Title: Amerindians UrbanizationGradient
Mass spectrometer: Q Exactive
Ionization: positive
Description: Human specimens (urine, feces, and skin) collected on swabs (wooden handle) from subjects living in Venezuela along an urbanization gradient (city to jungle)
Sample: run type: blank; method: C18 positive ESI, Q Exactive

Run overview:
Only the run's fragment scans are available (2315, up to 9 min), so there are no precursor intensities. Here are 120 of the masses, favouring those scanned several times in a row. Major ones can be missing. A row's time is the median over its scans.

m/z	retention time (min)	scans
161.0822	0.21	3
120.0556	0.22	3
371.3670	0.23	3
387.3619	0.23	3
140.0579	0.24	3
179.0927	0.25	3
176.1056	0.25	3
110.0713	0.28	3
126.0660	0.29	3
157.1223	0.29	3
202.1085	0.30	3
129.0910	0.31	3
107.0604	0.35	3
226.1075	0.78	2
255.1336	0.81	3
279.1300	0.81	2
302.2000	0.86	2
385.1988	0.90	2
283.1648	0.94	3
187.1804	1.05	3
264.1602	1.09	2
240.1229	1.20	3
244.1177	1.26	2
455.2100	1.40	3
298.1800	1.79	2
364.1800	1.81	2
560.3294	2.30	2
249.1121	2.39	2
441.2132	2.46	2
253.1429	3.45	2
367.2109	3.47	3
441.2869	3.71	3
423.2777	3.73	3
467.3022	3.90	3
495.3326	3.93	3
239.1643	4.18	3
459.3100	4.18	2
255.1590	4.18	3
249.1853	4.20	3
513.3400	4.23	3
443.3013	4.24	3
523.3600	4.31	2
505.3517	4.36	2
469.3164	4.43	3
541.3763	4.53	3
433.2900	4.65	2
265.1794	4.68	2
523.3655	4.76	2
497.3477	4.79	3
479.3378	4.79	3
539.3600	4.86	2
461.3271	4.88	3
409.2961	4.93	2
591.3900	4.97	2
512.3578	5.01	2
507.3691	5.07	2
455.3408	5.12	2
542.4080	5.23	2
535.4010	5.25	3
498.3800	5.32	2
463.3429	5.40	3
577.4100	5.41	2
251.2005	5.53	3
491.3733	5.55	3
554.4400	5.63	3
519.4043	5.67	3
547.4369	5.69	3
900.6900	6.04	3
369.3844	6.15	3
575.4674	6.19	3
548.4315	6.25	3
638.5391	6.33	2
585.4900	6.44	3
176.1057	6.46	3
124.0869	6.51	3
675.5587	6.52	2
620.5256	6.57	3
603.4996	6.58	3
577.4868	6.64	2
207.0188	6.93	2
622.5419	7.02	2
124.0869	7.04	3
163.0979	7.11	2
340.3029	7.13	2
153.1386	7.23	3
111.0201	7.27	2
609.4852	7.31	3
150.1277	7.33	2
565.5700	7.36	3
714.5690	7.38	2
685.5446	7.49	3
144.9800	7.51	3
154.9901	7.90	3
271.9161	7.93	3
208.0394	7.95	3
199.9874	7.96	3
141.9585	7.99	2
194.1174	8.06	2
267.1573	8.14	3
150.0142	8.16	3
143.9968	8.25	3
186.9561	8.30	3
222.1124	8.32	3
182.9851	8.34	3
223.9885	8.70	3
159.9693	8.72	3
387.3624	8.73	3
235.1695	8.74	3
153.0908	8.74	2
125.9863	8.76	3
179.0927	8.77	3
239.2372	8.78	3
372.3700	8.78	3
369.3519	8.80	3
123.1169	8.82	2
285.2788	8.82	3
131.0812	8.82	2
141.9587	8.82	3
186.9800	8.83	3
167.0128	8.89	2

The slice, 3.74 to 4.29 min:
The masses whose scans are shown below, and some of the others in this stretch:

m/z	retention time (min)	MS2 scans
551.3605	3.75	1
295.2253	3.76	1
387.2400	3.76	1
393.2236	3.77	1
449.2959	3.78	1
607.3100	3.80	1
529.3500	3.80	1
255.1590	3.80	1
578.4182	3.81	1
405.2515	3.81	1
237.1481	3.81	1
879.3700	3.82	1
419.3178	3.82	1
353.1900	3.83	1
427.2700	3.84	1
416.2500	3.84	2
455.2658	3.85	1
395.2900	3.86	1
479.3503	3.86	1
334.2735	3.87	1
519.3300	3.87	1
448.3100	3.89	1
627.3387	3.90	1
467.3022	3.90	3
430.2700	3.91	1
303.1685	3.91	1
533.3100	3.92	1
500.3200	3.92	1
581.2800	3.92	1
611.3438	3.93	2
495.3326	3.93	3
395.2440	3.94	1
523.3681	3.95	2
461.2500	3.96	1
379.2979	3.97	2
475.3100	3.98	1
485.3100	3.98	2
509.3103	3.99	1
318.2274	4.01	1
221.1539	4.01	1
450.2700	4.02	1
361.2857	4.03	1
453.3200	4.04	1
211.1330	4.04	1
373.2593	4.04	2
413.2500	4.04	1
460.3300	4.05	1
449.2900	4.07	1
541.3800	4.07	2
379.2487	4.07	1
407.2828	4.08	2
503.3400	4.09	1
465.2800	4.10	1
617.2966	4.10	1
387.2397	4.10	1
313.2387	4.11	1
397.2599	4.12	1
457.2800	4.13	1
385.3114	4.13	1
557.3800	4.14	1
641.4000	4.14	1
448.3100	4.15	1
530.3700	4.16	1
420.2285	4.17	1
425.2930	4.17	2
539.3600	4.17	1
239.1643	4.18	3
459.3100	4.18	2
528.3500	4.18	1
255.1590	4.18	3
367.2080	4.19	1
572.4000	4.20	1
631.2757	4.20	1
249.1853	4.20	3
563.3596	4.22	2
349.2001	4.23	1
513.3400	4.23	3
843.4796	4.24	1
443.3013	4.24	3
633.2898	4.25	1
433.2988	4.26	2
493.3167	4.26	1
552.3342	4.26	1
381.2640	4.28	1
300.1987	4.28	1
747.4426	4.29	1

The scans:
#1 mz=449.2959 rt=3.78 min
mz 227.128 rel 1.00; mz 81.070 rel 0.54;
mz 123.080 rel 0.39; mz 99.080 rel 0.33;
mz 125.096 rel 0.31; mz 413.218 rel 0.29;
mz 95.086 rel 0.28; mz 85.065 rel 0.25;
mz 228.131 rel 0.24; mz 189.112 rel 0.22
By mass alone: 95.086 C7H11+, 81.070 C6H9+.

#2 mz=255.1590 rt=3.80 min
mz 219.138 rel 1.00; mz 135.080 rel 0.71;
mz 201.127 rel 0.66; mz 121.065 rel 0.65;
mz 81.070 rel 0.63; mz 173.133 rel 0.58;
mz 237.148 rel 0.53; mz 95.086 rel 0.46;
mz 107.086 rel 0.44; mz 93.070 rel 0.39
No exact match. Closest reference: FA 18:2;O3 ([M+H-H2O]+ 311.2217), shifted by -56.0626 (-C4H8). That gives C14H23O4+. The link is tentative.
Annotated peaks:
81.070 = C6H9+ loss of C8H14O4
93.070 = C7H9+ loss of C7H14O4
95.086 = C7H11+ loss of C7H12O4
107.086 = C8H11+ loss of C6H12O4
121.065 = C8H9O+ loss of C6H14O3
135.080 = C9H11O+ loss of C5H12O3
173.133 = C13H17+
201.127 = C14H17O+ loss of 3 H2O
219.138 = C14H19O2+ loss of 2 H2O
237.148 = C14H21O3+ loss of H2O

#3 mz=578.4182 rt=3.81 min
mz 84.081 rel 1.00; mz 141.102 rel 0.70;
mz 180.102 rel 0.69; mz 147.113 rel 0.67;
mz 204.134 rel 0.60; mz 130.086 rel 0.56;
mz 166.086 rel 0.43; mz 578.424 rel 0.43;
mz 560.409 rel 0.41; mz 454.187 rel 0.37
C32H56N3O6+; most likely C32H55N3O6 as [M+H]+. No structure assigned. Estimated probability 0.93.
Candidates for C32H55N3O6 [M+H]+, with the chance of each:
0.10 CC(CCC(=O)NCC(=O)O)C1CCC2C3C(O)CC4CC(NC(CCCCN)C(=O)O)CCC4(C)C3CCC12C
0.06 CC(CCC(=O)NCC(=O)O)C1CCC2C3C(O)CC4CC(NCCCCC(N)C(=O)O)CCC4(C)C3CCC12C
0.03 CC(CCC(=O)NCC(=O)NC(CCCCN)C(=O)O)C1CCC2C3CC(O)C4CC(O)CCC4(C)C3CCC12C (in silico)
0.81 other
Annotated peaks:
84.081 = C5H10N+
130.086 = C6H12NO2+
141.102 = C7H13N2O+
147.113 = C6H15N2O2+
166.086 = C9H12NO2+
180.102 = C10H14NO2+
204.134 = C8H18N3O3+
560.409 = C32H54N3O5+ loss of H2O
578.424 = C32H56N3O6+ precursor

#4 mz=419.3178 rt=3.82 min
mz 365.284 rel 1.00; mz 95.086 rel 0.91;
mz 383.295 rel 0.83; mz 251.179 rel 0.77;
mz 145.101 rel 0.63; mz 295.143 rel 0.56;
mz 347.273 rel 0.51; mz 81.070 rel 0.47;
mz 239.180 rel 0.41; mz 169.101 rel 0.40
Level 3: related to the [M+H]+ ion of 3a,7k-chenodeoxy-cholic-acid, CC(CCC(=O)O)C1CCC2C3C(=O)CC4CC(O)CCC4(C)C3CCC12C, with +C2H4 (+28.0313 Da). Ion C26H43O4+, neutral C26H42O4. The link is tentative.
Annotated peaks:
81.070 = C6H9+
95.086 = C7H11+
145.101 = C11H13+
347.273 = C26H35+
365.284 = C26H37O+ loss of 3 H2O
383.295 = C26H39O2+ loss of 2 H2O

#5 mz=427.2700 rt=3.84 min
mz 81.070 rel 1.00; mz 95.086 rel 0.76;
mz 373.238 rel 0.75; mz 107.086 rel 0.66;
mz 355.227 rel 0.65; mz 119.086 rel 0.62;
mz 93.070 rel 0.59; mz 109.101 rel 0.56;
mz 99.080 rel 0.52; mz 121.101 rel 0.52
Best formula C23H38O7 as [M+H]+; not identified further.
Annotated peaks:
81.070 = C6H9+
93.070 = C7H9+
95.086 = C7H11+
99.080 = C6H11O+
107.086 = C8H11+
109.101 = C8H13+
119.086 = C9H11+
355.227 = C23H31O3+
373.238 = C23H33O4+ loss of 3 H2O

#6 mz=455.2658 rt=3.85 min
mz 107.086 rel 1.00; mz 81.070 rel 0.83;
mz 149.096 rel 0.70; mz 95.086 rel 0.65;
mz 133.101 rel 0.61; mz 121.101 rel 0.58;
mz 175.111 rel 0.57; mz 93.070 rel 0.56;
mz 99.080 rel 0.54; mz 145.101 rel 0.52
The ion is C24H39O8+. Estimated probability 0.97.
Annotated peaks:
81.070 = C6H9+
93.070 = C7H9+
95.086 = C7H11+
99.080 = C6H11O+
107.086 = C8H11+
145.101 = C11H13+
149.096 = C10H13O+
175.111 = C12H15O+

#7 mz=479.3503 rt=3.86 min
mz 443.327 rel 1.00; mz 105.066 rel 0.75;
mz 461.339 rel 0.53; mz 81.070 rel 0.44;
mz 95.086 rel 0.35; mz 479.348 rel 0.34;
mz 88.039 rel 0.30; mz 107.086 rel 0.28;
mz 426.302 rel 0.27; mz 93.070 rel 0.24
The ion is C27H47N2O5+. Estimated probability 0.94. Likely class: Steroids and steroid derivatives.
Annotated peaks:
81.070 = C6H9+
88.039 = C3H6NO2+
93.070 = C7H9+
95.086 = C7H11+
105.066 = C3H9N2O2+
107.086 = C8H11+
426.302 = C27H40NO3+ loss of 2 H2O + NH3
443.327 = C27H43N2O3+ loss of 2 H2O
461.339 = C27H45N2O4+ loss of H2O
479.348 = C27H47N2O5+ precursor

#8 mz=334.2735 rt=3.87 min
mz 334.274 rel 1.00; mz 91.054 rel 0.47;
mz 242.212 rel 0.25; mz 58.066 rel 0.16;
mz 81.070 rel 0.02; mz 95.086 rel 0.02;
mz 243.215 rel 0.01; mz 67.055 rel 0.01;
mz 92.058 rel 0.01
C21H36NO2+; most likely C21H36NO2 as [M]+. No structure assigned. Estimated probability 0.93. Likely class: Benzene and substituted derivatives.
Candidates for C21H36NO2 [M]+, with the chance of each:
0.22 C[N+](C)(CCCCCCCCCCCC(=O)O)Cc1ccccc1 (in silico)
0.78 other
Annotated peaks:
58.066 = C3H8N+
91.054 = C7H7+
242.212 = C14H28NO2+ loss of C7H8
334.274 = C21H36NO2+ precursor

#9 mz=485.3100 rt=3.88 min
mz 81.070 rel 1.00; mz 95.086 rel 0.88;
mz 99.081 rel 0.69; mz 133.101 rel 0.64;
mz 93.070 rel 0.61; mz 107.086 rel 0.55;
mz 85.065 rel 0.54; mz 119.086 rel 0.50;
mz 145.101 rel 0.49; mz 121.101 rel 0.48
C26H45O8+; most likely C26H44O8 as [M+H]+. No structure assigned. Estimated probability 0.87.
Annotated peaks:
81.070 = C6H9+
85.065 = C5H9O+
93.070 = C7H9+
95.086 = C7H11+
99.081 = C6H11O+
107.086 = C8H11+
119.086 = C9H11+
145.101 = C11H13+

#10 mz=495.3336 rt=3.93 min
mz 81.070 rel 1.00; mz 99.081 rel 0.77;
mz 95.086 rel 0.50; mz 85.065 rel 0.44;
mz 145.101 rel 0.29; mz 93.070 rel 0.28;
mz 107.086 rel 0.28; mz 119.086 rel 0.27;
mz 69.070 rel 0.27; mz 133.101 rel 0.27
The ion is C28H47O7+. Estimated probability 0.99.
Candidates for C28H46O7 [M+H]+, with the chance of each:
0.10 Pladienolide A, CCC(O)C(C)C1OC1CC(C)C=CC=C(C)C1OC(=O)CC(O)CCC(C)(O)C(O)C=CC1C
0.07 CCC(O)C(C)C1OC1CC(C)C=CC=CC1OC(=O)C(C)C(O)CCC(C)(O)C(O)C=CC1C
0.04 CCC(O)C(C)C1OC1CC(C)(O)C=CC=C(C)C1OC(=O)CC(O)CCC(C)(O)CC=CC1C
0.03 CCC(O)C(C)C1OC1CC(C)C=CC=C(C)C1OC(=O)CC(O)CCC(C)(O)CCC(=O)C1C
0.76 other
Annotated peaks:
69.070 = C5H9+
81.070 = C6H9+
85.065 = C5H9O+
93.070 = C7H9+
95.086 = C7H11+
99.081 = C6H11O+
107.086 = C8H11+
119.086 = C9H11+
145.101 = C11H13+

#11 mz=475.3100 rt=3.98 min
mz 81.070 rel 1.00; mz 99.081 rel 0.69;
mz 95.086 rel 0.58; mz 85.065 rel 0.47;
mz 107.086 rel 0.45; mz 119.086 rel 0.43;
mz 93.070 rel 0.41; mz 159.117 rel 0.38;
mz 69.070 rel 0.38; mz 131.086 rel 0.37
Candidate ion formulas, none certain: C25H47O6S+ 0.13. By mass alone: 159.117 C12H15+, 131.086 C10H11+, 119.086 C9H11+, 107.086 C8H11+, 95.086 C7H11+, 93.070 C7H9+, 81.070 C6H9+, 69.070 C5H9+.

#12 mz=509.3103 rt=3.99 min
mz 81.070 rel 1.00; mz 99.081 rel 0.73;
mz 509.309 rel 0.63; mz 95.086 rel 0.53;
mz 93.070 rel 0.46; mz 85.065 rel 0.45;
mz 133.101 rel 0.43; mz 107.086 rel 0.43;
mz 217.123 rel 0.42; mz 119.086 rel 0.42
The ion is C28H45O8+. Estimated probability 0.92.
Annotated peaks:
81.070 = C6H9+
85.065 = C5H9O+
93.070 = C7H9+
95.086 = C7H11+
99.081 = C6H11O+
107.086 = C8H11+
119.086 = C9H11+
217.123 = C14H17O2+
509.309 = C28H45O8+ precursor

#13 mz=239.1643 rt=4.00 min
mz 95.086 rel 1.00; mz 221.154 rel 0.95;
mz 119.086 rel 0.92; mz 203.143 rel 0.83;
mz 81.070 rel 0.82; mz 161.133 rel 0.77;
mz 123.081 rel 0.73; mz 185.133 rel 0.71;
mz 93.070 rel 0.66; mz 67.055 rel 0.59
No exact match. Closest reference: 5-hydroxyculmorin, CC1(C)C(O)CCC2(C)C3C(O)CC2(C)C(O)C31 ([M+H-H2O]+ 237.1849), shifted by +1.9793 (+O -CH2). That gives C14H23O3+. The link is tentative.
Annotated peaks:
67.055 = C5H7+ loss of C9H16O3
81.070 = C6H9+ loss of C8H14O3
93.070 = C7H9+ loss of C7H14O3
95.086 = C7H11+ loss of C7H12O3
119.086 = C9H11+ loss of C5H12O3
123.081 = C8H11O+ loss of C6H12O2
161.133 = C12H17+ loss of C2H6O3
203.143 = C14H19O+ loss of 2 H2O
221.154 = C14H21O2+ loss of H2O

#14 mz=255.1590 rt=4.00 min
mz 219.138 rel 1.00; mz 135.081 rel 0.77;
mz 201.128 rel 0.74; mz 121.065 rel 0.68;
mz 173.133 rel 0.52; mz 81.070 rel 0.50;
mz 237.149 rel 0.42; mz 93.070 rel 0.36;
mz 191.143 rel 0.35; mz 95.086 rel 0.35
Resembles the [M+H-H2O]+ spectrum of FA 18:2;O3 (m/z 311.2217); the precursor differs by -C4H8. Ion formula C14H23O4+. The link is tentative.
Annotated peaks:
81.070 = C6H9+ loss of C8H14O4
93.070 = C7H9+ loss of C7H14O4
95.086 = C7H11+ loss of C7H12O4
121.065 = C8H9O+ loss of C6H14O3
135.081 = C9H11O+ loss of C5H12O3
173.133 = C13H17+
201.128 = C14H17O+ loss of 3 H2O
219.138 = C14H19O2+ loss of 2 H2O
237.149 = C14H21O3+ loss of H2O

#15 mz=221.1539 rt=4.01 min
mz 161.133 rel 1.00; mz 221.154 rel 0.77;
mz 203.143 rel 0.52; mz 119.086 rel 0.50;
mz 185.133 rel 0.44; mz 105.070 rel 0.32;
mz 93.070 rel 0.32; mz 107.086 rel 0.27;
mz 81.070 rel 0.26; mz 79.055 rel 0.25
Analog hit: Walleminone | C=C1CC(O)C(O)C(C)C(=O)CC2C1CC2(C)C | [M+H-H2O]+ | delta -14.0157 | -CH2. That gives C14H21O2+. The scaffold is a hypothesis.
Annotated peaks:
79.055 = C6H7+ loss of C8H14O2
81.070 = C6H9+ loss of C8H12O2
93.070 = C7H9+ loss of C7H12O2
105.070 = C8H9+ loss of C6H12O2
107.086 = C8H11+ loss of C6H10O2
119.086 = C9H11+ loss of C5H10O2
161.133 = C12H17+ loss of C2H4O2
185.133 = C14H17+ loss of 2 H2O
203.143 = C14H19O+ loss of H2O
221.154 = C14H21O2+ precursor

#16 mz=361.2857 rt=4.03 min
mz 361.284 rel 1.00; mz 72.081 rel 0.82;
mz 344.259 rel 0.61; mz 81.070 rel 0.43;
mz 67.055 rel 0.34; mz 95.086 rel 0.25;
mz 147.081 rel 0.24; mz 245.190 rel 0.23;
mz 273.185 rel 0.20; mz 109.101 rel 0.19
Tentative composition C22H37N2O2+. Estimated probability 0.52.
Annotated peaks:
67.055 = C5H7+
72.081 = C4H10N+
81.070 = C6H9+
95.086 = C7H11+
109.101 = C8H13+
147.081 = C10H11O+
245.190 = C17H25O+ loss of C5H12N2O
273.185 = C18H25O2+ loss of C4H12N2
344.259 = C22H34NO2+ loss of NH3
361.284 = C22H37N2O2+ precursor

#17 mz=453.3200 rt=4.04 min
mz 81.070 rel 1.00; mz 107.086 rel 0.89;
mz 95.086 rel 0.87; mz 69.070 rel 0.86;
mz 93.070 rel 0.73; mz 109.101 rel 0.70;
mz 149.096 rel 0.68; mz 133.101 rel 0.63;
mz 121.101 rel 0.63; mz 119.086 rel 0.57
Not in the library, but it fragments like Alisol C monoacetate (CC(=O)OC(CC(C)C1=C2CC(O)C3C4(C)CCC(=O)C(C)(C)C4CCC3(C)C2(C)CC1=O)C1OC1(C)C) offset by -76.0313 = -C6H4. Likely C26H44O6, observed as [M+H]+. The formula is firmer than the structure.
Annotated peaks:
69.070 = C5H9+
81.070 = C6H9+
93.070 = C7H9+
95.086 = C7H11+
107.086 = C8H11+
109.101 = C8H13+
119.086 = C9H11+
149.096 = C10H13O+

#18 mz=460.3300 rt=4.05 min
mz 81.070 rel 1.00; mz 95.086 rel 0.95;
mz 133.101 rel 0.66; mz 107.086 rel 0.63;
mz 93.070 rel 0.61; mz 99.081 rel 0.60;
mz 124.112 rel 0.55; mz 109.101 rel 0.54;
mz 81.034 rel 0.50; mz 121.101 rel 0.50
The ion is C24H46NO7+. Estimated probability 0.99.
Annotated peaks:
81.034 = C5H5O+
81.070 = C6H9+
93.070 = C7H9+
95.086 = C7H11+
99.081 = C6H11O+
107.086 = C8H11+
109.101 = C8H13+

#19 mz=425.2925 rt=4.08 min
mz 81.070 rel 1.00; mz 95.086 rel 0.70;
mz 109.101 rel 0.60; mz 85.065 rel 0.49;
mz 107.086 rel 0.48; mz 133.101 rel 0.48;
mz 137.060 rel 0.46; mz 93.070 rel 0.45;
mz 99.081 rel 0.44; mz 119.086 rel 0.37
Tentative composition C24H41O6+. Another ion of the same compound would help confirm this. Estimated probability 0.73.
Annotated peaks:
81.070 = C6H9+
85.065 = C5H9O+
93.070 = C7H9+
95.086 = C7H11+
99.081 = C6H11O+
107.086 = C8H11+
109.101 = C8H13+
119.086 = C9H11+
137.060 = C8H9O2+

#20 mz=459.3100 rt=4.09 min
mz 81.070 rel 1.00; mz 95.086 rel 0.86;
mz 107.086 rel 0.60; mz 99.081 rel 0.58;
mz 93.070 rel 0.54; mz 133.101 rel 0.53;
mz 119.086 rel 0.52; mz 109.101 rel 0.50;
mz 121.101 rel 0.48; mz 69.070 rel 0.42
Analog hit: alisol A 24-acetate | CC(=O)OC(C(O)CC(C)C1=C2CC(O)C3C4(C)CCC(=O)C(C)(C)C4CCC3(C)C2(C)CC1)C(C)(C)O | [M+H-H2O]+ | delta -56.0626 | -C4H8. Ion formula C28H43O5+. Treat the relationship as a lead only.
Annotated peaks:
69.070 = C5H9+
81.070 = C6H9+
93.070 = C7H9+
95.086 = C7H11+
107.086 = C8H11+
109.101 = C8H13+
119.086 = C9H11+

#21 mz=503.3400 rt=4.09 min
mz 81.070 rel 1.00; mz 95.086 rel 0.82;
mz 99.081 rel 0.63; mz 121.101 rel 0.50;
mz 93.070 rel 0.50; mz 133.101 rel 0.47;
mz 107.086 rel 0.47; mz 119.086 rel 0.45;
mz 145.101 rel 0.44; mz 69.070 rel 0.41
The ion is C30H47O6+. Estimated probability 0.99.
Annotated peaks:
69.070 = C5H9+
81.070 = C6H9+
93.070 = C7H9+
95.086 = C7H11+
99.081 = C6H11O+
107.086 = C8H11+
119.086 = C9H11+
145.101 = C11H13+

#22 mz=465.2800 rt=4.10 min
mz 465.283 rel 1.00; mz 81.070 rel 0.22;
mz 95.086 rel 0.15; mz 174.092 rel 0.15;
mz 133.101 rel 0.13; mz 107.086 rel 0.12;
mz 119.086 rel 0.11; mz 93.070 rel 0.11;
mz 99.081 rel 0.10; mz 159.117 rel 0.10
C24H42NaO7+; most likely C24H42O7 as [M+Na]+. No structure assigned. Another ion of the same compound would help confirm this. Estimated probability 0.73.
Annotated peaks:
81.070 = C6H9+
93.070 = C7H9+
95.086 = C7H11+
99.081 = C6H11O+
107.086 = C8H11+
119.086 = C9H11+
159.117 = C12H15+
465.283 = C24H42NaO7+ precursor

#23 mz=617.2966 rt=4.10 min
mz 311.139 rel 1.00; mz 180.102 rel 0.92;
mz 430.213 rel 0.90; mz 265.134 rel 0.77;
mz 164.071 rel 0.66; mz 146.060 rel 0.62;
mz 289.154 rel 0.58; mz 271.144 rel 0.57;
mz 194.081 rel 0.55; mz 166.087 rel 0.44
C34H41N4O7+; most likely C34H40N4O7 as [M+H]+. No structure assigned. Estimated probability 0.96.
Candidates for C34H40N4O7 [M+H]+, with the chance of each:
0.11 C=CC1=C(C)C(Cc2[nH]c(C3c4[nH]c(Cc5[nH]c(C=O)c(C)c5CC)c(C)c4C(O)C3C(=O)O)c(CCC(=O)O)c2C)NC1=O (in silico)
0.89 other
Annotated peaks:
146.060 = C9H8NO+
164.071 = C9H10NO2+
166.087 = C9H12NO2+
180.102 = C10H14NO2+
194.081 = C10H12NO3+
265.134 = C17H17N2O+
271.144 = C16H19N2O2+
289.154 = C16H21N2O3+
311.139 = C18H19N2O3+
430.213 = C26H28N3O3+ loss of C8H13NO4

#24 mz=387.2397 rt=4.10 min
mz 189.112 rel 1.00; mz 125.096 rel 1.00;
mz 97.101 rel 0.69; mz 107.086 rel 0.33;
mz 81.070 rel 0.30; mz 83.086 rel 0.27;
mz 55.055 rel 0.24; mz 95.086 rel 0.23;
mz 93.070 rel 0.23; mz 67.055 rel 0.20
Tentative composition C20H35O7+. Estimated probability 0.76.
Annotated peaks:
55.055 = C4H7+
67.055 = C5H7+
81.070 = C6H9+
83.086 = C6H11+
93.070 = C7H9+
95.086 = C7H11+
97.101 = C7H13+
107.086 = C8H11+
125.096 = C8H13O+
189.112 = C9H17O4+ loss of C11H18O3

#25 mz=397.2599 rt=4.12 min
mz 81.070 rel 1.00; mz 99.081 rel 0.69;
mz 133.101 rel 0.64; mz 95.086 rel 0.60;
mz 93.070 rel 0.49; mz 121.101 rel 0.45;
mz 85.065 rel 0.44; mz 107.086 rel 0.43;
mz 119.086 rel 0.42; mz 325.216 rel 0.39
Candidate ion formulas, none certain: C23H33N4O2+ 0.14. By mass alone: 119.086 C9H11+, 107.086 C8H11+, 95.086 C7H11+, 93.070 C7H9+, 81.070 C6H9+.

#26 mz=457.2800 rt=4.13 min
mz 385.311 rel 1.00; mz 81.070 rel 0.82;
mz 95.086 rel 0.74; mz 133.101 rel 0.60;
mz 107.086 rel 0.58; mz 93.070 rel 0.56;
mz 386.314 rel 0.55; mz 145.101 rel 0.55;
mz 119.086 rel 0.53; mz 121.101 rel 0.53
Tentative composition C24H41O8+. Another ion of the same compound would help confirm this. Estimated probability 0.67.
Annotated peaks:
81.070 = C6H9+
93.070 = C7H9+
95.086 = C7H11+
107.086 = C8H11+
119.086 = C9H11+
145.101 = C11H13+

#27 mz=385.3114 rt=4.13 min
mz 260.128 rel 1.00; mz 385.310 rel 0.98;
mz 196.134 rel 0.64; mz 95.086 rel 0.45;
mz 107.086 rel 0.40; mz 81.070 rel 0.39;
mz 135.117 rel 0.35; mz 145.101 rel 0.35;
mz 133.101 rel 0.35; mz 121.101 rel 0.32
The ion is C26H41O2+. Estimated probability 1.00.
Annotated peaks:
81.070 = C6H9+
95.086 = C7H11+
107.086 = C8H11+
135.117 = C10H15+
145.101 = C11H13+
385.310 = C26H41O2+ precursor

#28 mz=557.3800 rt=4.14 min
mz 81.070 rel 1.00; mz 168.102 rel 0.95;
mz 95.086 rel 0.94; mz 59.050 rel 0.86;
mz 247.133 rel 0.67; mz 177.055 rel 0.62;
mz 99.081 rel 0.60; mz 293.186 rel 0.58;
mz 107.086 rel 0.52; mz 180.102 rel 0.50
Candidate ion formulas, none certain: C29H53N2O8+ 0.18. By mass alone: 107.086 C8H11+, 95.086 C7H11+, 81.070 C6H9+, 59.050 C3H7O+.

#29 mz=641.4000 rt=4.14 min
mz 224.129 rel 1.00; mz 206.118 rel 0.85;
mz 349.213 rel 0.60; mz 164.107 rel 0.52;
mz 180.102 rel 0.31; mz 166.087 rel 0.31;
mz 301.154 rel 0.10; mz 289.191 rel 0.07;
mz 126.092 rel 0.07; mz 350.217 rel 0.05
Candidate ion formulas, none certain: C33H57N2O10+ 0.17.

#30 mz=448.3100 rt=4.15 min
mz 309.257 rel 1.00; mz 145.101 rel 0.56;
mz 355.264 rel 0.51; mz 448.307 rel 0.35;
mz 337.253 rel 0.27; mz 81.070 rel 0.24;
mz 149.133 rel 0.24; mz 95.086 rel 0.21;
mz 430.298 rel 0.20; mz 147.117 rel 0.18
Neutral losses: H2O to 430.298. By mass alone: 149.133 C11H17+, 147.117 C11H15+, 145.101 C11H13+, 95.086 C7H11+, 81.070 C6H9+.

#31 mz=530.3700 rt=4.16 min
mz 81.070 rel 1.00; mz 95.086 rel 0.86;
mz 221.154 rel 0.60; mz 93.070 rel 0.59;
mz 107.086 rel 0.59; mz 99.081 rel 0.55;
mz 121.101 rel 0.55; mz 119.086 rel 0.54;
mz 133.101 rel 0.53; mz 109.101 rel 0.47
Tentative composition C28H52NO8+. Estimated probability 0.59.
Annotated peaks:
81.070 = C6H9+
93.070 = C7H9+
95.086 = C7H11+
99.081 = C6H11O+
107.086 = C8H11+
109.101 = C8H13+
119.086 = C9H11+
221.154 = C14H21O2+

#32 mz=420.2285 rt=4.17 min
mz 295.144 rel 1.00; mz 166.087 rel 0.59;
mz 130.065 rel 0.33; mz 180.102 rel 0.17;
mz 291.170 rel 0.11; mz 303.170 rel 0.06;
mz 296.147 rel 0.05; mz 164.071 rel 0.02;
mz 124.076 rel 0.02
Tentative composition C25H30N3O3+. Estimated probability 0.61.
Annotated peaks:
130.065 = C9H8N+
166.087 = C9H12NO2+
180.102 = C10H14NO2+
291.170 = C16H23N2O3+ loss of C9H7N
295.144 = C18H19N2O2+ loss of C7H11NO
303.170 = C17H23N2O3+ loss of C8H7N

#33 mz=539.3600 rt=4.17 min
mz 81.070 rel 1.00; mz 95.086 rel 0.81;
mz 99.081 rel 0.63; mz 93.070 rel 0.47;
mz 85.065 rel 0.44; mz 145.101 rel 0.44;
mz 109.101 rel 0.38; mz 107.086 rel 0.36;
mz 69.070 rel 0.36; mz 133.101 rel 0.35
Candidate ion formulas, none certain: C30H51O8+ 0.18. By mass alone: 145.101 C11H13+, 109.101 C8H13+, 107.086 C8H11+, 95.086 C7H11+, 93.070 C7H9+, 81.070 C6H9+, 69.070 C5H9+.

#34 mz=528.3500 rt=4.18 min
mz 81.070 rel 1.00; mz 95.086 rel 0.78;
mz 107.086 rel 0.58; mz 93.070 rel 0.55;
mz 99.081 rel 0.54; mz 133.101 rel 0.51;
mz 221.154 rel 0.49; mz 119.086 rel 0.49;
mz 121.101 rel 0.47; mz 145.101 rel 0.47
The ion is C28H50NO8+. Estimated probability 0.92.
Annotated peaks:
81.070 = C6H9+
93.070 = C7H9+
95.086 = C7H11+
99.081 = C6H11O+
107.086 = C8H11+
119.086 = C9H11+
145.101 = C11H13+
221.154 = C14H21O2+

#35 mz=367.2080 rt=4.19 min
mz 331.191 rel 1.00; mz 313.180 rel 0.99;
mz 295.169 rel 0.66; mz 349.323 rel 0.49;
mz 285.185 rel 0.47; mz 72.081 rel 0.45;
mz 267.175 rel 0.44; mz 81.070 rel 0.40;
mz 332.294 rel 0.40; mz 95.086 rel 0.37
C18H32NaO6+; most likely C18H32O6 as [M+Na]+. No structure assigned. A better scan would help confirm this. Estimated probability 0.70.
Annotated peaks:
81.070 = C6H9+
95.086 = C7H11+

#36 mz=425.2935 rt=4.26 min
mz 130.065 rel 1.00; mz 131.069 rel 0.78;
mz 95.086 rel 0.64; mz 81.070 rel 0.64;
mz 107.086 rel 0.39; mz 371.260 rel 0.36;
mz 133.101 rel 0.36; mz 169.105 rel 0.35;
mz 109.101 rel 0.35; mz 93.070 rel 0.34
C24H41O6+; most likely C24H40O6 as [M+H]+. No structure assigned. Estimated probability 0.73.
Candidates for C24H40O6 [M+H]+, with the chance of each:
0.23 muqubilone, CC(=O)CCCC(C)(C)C(=O)CCC(C)=CCCC1(C)CCC(C(C)C(=O)O)OO1
0.04 CCC1C(CCCCCCC2(C)CC(C)(CC(=O)O)OO2)C2C(O)C(O)C=C(C)C12
0.73 other
Annotated peaks:
81.070 = C6H9+
93.070 = C7H9+
95.086 = C7H11+
107.086 = C8H11+
109.101 = C8H13+
371.260 = C24H35O3+ loss of 3 H2O

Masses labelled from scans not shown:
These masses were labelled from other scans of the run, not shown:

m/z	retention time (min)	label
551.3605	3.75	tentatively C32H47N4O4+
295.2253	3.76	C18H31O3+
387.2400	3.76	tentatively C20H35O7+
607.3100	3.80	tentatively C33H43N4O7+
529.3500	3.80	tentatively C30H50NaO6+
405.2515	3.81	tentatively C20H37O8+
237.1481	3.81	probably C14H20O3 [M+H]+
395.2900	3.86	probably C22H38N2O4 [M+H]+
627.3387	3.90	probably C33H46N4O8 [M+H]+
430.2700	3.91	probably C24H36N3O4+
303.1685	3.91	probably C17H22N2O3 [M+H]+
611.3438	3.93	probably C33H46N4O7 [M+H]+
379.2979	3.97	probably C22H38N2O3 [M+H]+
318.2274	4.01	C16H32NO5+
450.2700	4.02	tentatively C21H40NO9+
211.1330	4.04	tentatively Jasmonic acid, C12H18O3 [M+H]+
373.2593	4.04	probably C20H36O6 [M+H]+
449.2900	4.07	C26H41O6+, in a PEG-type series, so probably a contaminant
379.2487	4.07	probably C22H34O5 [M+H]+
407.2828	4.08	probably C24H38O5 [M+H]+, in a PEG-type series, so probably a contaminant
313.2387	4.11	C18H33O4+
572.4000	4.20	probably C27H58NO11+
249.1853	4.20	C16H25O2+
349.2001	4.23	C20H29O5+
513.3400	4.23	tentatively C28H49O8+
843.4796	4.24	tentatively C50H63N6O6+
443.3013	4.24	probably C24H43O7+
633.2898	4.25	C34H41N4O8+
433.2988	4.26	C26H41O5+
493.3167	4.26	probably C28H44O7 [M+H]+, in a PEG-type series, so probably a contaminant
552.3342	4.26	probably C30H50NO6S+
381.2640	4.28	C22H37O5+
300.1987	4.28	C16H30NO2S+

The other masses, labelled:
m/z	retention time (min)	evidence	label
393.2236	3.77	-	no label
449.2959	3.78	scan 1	no label
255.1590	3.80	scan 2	C14H23O4+
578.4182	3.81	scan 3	probably C32H55N3O6 [M+H]+
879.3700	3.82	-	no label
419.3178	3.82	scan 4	probably C26H42O4 [M+H]+
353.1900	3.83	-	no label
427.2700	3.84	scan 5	probably C23H38O7 [M+H]+
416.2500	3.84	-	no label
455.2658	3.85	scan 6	C24H39O8+
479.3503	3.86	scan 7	C27H47N2O5+
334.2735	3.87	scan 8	probably C21H36NO2 [M]+
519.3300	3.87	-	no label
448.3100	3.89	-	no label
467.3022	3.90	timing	probably [M+H-H2O]+ of the molecule that gives 485.3100 (C26H44O8)
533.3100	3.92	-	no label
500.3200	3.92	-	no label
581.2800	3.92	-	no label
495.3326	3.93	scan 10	C28H47O7+, in a PEG-type series, so probably a contaminant
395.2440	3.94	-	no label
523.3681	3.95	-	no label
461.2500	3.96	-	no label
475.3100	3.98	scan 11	no label
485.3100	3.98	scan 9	probably C26H44O8 [M+H]+
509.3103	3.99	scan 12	C28H45O8+
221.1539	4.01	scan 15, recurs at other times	C14H21O2+ (perhaps background, or a peak's tail)
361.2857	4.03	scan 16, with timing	probably [M+H-H2O]+ of the molecule that gives 379.2979 (C22H38N2O3)
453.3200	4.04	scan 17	probably C26H44O6 [M+H]+
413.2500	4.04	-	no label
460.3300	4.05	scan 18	C24H46NO7+
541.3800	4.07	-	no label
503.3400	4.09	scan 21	C30H47O6+
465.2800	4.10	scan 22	probably C24H42O7 [M+Na]+
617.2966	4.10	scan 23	probably C34H40N4O7 [M+H]+
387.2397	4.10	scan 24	tentatively C20H35O7+
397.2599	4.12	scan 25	no label
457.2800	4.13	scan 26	tentatively C24H41O8+
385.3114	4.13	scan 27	C26H41O2+
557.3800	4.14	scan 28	no label
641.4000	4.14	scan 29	no label
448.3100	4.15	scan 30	no label
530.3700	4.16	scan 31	tentatively C28H52NO8+
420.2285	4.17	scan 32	tentatively C25H30N3O3+
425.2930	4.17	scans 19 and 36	probably C24H40O6 [M+H]+
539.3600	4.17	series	likely a PEG-type polymer or detergent, in a series 44.026 Da apart in neutral mass
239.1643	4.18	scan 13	C14H23O3+
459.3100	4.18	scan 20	C28H43O5+
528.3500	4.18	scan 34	C28H50NO8+
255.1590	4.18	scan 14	C14H23O4+
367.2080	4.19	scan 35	probably C18H32O6 [M+Na]+
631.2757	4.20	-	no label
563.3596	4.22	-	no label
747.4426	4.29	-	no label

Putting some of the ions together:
- At 3.97 min, 2 masses probably come from one molecule, C22H38N2O3: 379.2979 [M+H]+ and 361.2857 [M+H-H2O]+.
- At 3.98 min, 2 masses probably come from one molecule, C26H44O8: 485.3100 [M+H]+ and 467.3022 [M+H-H2O]+.